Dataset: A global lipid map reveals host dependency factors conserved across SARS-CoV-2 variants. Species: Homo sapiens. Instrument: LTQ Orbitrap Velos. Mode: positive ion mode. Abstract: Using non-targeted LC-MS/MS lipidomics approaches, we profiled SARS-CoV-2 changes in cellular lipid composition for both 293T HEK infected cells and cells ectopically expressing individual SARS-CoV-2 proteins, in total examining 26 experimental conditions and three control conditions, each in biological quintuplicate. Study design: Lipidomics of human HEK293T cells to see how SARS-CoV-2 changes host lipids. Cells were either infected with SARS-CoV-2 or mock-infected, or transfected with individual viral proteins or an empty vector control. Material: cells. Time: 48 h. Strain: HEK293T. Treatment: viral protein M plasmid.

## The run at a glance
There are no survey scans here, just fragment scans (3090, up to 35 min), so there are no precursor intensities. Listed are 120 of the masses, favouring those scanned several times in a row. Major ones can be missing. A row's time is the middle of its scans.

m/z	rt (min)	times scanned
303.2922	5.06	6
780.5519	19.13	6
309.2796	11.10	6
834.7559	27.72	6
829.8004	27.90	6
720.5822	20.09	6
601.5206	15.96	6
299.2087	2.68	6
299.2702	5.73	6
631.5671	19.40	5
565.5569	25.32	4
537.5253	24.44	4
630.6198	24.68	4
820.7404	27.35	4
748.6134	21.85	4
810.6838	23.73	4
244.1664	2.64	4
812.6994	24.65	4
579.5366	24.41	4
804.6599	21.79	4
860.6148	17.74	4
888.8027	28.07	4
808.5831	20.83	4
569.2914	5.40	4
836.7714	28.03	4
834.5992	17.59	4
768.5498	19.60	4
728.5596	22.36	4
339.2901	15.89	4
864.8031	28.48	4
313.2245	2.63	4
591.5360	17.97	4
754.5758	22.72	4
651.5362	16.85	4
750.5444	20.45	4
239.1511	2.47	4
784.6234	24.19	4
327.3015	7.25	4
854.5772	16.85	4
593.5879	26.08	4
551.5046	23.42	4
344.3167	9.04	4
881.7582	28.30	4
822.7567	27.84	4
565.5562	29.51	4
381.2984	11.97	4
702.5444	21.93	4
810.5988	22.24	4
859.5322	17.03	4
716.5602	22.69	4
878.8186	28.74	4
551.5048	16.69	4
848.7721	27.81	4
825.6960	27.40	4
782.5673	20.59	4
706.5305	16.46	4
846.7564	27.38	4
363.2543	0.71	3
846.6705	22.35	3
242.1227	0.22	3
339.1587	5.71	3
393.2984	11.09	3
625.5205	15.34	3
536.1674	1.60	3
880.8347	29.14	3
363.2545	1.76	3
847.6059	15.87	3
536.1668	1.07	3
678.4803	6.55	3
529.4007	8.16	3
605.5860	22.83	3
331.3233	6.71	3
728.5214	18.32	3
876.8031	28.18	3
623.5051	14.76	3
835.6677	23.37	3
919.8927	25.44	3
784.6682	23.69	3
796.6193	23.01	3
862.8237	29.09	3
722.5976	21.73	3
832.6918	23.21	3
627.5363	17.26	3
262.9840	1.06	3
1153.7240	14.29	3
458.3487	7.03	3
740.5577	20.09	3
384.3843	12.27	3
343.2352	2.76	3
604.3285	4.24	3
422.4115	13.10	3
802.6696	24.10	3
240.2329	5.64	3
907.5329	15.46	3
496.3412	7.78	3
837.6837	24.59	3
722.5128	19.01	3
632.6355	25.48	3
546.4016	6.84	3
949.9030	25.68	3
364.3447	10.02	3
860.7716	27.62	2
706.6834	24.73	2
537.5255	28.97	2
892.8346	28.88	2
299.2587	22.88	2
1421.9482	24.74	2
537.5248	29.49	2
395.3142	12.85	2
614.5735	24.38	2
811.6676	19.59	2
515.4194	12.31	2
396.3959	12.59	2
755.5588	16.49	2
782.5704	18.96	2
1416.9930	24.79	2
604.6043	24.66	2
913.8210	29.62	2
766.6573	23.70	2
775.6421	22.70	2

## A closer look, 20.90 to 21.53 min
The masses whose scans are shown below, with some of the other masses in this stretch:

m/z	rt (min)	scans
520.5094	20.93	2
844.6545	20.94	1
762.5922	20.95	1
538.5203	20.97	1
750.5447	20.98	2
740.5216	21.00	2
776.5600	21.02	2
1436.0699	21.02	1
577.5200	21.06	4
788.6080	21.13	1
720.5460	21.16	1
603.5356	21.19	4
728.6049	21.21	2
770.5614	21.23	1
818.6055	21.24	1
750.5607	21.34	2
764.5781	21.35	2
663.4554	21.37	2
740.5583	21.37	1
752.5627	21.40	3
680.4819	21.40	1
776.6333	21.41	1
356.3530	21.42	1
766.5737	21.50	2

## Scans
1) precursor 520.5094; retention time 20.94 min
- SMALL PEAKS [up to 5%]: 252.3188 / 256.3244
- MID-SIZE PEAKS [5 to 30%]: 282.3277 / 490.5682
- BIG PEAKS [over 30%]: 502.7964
Reads as inorganic or metal-containing ion.

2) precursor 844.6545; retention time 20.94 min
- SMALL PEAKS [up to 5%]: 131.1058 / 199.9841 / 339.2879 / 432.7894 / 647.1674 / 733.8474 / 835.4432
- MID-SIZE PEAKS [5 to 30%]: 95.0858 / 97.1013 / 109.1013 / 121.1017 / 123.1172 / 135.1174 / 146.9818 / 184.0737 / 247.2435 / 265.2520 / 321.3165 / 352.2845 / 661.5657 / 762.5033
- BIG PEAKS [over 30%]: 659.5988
Fragments with one fitting formula: 135.1174 C10H15+, 123.1172 C9H15+, 121.1017 C9H13+, 109.1013 C8H13+, 97.1013 C7H13+, 95.0858 C7H11+.

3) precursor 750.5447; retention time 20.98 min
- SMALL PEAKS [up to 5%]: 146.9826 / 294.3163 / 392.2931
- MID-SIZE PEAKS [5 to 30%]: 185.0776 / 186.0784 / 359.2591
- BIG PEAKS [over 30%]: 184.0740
Tentative composition C43H77NO7P+.
Annotated peaks:
- m/z 184.0740 C5H15NO4P+
- m/z 359.2591 C23H35O3+
- m/z 392.2931 C20H43NO4P+

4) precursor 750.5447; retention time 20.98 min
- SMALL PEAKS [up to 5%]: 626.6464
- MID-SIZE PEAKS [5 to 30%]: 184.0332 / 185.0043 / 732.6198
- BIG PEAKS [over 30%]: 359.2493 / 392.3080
Probably PE 38:4, C43H78NO8P, as [M+H-H2O]+. This scan alone may not settle the call.

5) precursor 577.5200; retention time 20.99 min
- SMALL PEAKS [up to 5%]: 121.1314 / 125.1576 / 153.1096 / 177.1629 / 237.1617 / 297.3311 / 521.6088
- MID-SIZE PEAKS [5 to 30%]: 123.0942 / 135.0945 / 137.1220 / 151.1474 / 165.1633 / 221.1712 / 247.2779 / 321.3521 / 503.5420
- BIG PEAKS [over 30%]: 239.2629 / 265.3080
Tentative composition C37H69O4+. This scan alone may not settle the call. Much of the strong signal is not assigned to this ion.

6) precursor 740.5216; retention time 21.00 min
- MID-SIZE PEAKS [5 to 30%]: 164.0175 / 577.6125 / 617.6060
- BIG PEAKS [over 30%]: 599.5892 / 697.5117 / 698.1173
The ion is C39H76NNaO8P+. This scan alone may not settle the call. Much of the strong signal is not assigned to this ion.

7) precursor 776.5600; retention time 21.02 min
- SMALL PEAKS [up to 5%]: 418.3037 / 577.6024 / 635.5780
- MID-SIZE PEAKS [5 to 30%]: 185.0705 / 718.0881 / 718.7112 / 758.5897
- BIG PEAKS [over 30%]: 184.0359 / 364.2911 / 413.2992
Probably PE 40:5, C45H80NO8P, as [M+H-H2O]+. This scan alone may not settle the call.

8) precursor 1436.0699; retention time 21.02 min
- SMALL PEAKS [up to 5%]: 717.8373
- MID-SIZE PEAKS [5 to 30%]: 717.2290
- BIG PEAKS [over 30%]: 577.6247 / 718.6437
Tentative composition C78H153N2O16P2+. Another ion of the same compound would help confirm this. Much of the strong signal is not assigned to this ion.

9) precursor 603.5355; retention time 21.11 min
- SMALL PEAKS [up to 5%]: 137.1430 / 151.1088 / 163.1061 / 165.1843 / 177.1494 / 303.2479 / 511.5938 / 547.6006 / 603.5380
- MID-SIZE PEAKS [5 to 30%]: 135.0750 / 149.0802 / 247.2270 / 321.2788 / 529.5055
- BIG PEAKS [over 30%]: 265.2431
Tentative composition C39H71O4+. Much of the strong signal is not assigned to this ion.

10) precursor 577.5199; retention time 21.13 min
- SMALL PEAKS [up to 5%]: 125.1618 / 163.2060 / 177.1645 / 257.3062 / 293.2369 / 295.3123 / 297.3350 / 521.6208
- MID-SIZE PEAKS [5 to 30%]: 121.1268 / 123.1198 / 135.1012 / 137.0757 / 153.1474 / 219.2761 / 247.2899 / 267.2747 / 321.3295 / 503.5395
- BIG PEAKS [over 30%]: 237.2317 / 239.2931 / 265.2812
Tentative composition C37H69O4+. This scan alone may not settle the call. Much of the strong signal is not assigned to this ion.

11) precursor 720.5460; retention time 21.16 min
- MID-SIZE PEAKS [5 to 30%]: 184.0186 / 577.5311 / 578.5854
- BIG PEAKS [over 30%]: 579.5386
Tentative composition C39H77NO8P+. What was isolated is the M+2 isotope of that ion.

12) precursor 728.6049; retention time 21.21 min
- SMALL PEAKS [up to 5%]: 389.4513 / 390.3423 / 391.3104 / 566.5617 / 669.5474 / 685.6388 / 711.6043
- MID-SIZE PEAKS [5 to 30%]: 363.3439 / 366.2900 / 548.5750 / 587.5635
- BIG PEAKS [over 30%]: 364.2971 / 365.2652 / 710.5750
Tentative composition C42H82NO8+. This scan alone may not settle the call.

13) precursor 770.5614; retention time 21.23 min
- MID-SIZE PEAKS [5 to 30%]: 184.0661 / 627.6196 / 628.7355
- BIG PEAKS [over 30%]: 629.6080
Tentative composition C43H79NO8P+. What was isolated is the M+2 isotope of that ion.

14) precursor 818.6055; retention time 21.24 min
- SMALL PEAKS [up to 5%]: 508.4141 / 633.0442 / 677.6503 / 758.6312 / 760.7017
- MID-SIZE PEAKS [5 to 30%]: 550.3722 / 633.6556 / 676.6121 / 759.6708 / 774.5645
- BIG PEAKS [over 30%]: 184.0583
Tentative composition C48H85NO7P+. This scan alone may not settle the call.

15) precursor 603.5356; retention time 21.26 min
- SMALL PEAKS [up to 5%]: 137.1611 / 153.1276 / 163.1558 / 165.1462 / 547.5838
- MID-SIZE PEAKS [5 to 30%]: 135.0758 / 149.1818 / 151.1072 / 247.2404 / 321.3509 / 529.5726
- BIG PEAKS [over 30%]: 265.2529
Tentative composition C39H71O4+.
Annotated peaks:
- m/z 265.2529 C18H33O+
- m/z 321.3509 C23H45+

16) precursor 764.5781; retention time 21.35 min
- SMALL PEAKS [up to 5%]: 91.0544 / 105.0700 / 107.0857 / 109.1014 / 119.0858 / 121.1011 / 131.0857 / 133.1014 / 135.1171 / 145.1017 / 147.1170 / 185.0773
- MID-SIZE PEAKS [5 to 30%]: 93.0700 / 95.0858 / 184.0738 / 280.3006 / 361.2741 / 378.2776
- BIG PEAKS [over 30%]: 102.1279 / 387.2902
Fragments with one fitting formula: 102.1279 C6H16N+, 95.0858 C7H11+, 93.0700 C7H9+.

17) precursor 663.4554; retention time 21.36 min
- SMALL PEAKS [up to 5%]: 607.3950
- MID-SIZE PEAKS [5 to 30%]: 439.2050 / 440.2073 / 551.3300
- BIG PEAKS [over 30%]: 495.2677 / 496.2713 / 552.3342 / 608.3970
Likely Tris(2,4-di-tert-butylphenyl)phosphate, CC(C)(C)c1ccc(OP(=O)(Oc2ccc(C(C)(C)C)cc2C(C)(C)C)Oc2ccc(C(C)(C)C)cc2C(C)(C)C)c(C(C)(C)C)c1 (C42H63O4P, [M+H]+).

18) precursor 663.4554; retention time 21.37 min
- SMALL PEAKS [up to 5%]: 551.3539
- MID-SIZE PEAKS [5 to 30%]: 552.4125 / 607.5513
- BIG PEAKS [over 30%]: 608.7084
The ion is C42H64O4P+. This scan alone may not settle the call. Much of the strong signal is not assigned to this ion.

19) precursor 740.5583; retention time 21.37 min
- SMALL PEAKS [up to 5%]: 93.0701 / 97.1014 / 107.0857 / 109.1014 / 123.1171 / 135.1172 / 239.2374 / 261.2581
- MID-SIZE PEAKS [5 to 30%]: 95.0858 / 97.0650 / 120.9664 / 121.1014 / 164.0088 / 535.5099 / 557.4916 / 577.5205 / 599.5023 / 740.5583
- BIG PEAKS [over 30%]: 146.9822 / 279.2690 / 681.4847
Likely formula C40H80NO7P ([M+Na]+, ion C40H80NNaO7P+).
Annotated peaks:
- m/z 95.0858 C7H11+
- m/z 97.0650 C6H9O+
- m/z 109.1014 C8H13+
- m/z 121.1014 C9H13+
- m/z 135.1172 C10H15+
- m/z 146.9822 C2H5NaO4P+
- m/z 164.0088 C2H8NNaO4P+
- m/z 279.2690 C19H35O+
- m/z 681.4847 C37H71NaO7P+ (C3H9N lost)
- m/z 740.5583 C40H80NNaO7P+ precursor

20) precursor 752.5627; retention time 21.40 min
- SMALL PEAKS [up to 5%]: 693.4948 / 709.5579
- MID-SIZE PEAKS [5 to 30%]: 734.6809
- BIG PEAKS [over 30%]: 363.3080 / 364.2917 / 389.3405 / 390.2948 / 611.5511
Tentative composition C43H79NO7P+.

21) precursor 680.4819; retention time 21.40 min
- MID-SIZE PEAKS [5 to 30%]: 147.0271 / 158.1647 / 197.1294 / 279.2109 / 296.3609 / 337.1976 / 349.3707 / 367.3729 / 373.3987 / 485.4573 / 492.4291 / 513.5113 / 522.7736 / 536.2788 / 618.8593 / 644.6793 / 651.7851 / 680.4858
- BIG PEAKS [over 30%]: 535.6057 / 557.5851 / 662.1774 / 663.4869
Tentative composition C42H67NO4P+. Another ion of the same compound would help confirm this. Much of the strong signal is not assigned to this ion.

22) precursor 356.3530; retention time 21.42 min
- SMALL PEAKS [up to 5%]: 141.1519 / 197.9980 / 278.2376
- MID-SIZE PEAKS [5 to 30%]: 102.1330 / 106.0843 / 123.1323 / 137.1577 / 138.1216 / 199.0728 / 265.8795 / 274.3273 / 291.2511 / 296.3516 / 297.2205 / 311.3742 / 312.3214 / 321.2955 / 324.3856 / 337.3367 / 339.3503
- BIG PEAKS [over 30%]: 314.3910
Tentative composition C22H46NO2+. Much of the strong signal is not assigned to this ion.

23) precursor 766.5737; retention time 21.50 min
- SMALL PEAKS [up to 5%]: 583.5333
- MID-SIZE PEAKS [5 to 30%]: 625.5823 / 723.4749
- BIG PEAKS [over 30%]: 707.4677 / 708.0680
Tentative composition C44H81NO7P+. This scan alone may not settle the call. Much of the strong signal is not assigned to this ion.

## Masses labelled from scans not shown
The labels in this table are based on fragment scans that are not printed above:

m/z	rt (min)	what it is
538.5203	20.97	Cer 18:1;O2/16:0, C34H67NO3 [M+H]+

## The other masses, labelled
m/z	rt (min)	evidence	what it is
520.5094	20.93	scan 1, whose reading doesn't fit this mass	unknown
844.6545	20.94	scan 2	unknown
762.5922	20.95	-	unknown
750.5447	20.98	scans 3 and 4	likely PE 38:4, C43H78NO8P [M+H-H2O]+
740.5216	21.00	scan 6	probably C39H76NNaO8P+ (the spectrum may be mixed)
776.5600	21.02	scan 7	likely PE 40:5, C45H80NO8P [M+H-H2O]+
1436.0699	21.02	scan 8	tentatively C78H153N2O16P2+ (the spectrum may be mixed)
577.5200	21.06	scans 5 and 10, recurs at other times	tentatively C37H69O4+ (the spectrum may be mixed) (perhaps background, or a peak's tail)
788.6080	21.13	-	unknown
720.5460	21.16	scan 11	perhaps an isotope peak of C39H77NO8P+
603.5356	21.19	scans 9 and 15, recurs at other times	tentatively C39H71O4+ (the spectrum may be mixed) (perhaps background, or a peak's tail)
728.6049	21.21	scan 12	tentatively C42H82NO8+
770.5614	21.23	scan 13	perhaps an isotope peak of C43H79NO8P+
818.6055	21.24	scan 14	tentatively C48H85NO7P+
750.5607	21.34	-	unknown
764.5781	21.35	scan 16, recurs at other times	unknown (perhaps background, or a peak's tail)
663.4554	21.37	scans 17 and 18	likely Tris(2,4-di-tert-butylphenyl)phosphate, C42H63O4P [M+H]+, usually a lab contaminant
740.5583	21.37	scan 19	probably C40H80NO7P [M+Na]+
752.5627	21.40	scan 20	tentatively C43H79NO7P+
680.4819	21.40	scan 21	tentatively C42H67NO4P+ (the spectrum may be mixed)
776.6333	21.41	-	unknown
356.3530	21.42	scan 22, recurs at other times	tentatively C22H46NO2+ (the spectrum may be mixed) (perhaps background, or a peak's tail)
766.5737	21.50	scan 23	tentatively C44H81NO7P+ (the spectrum may be mixed)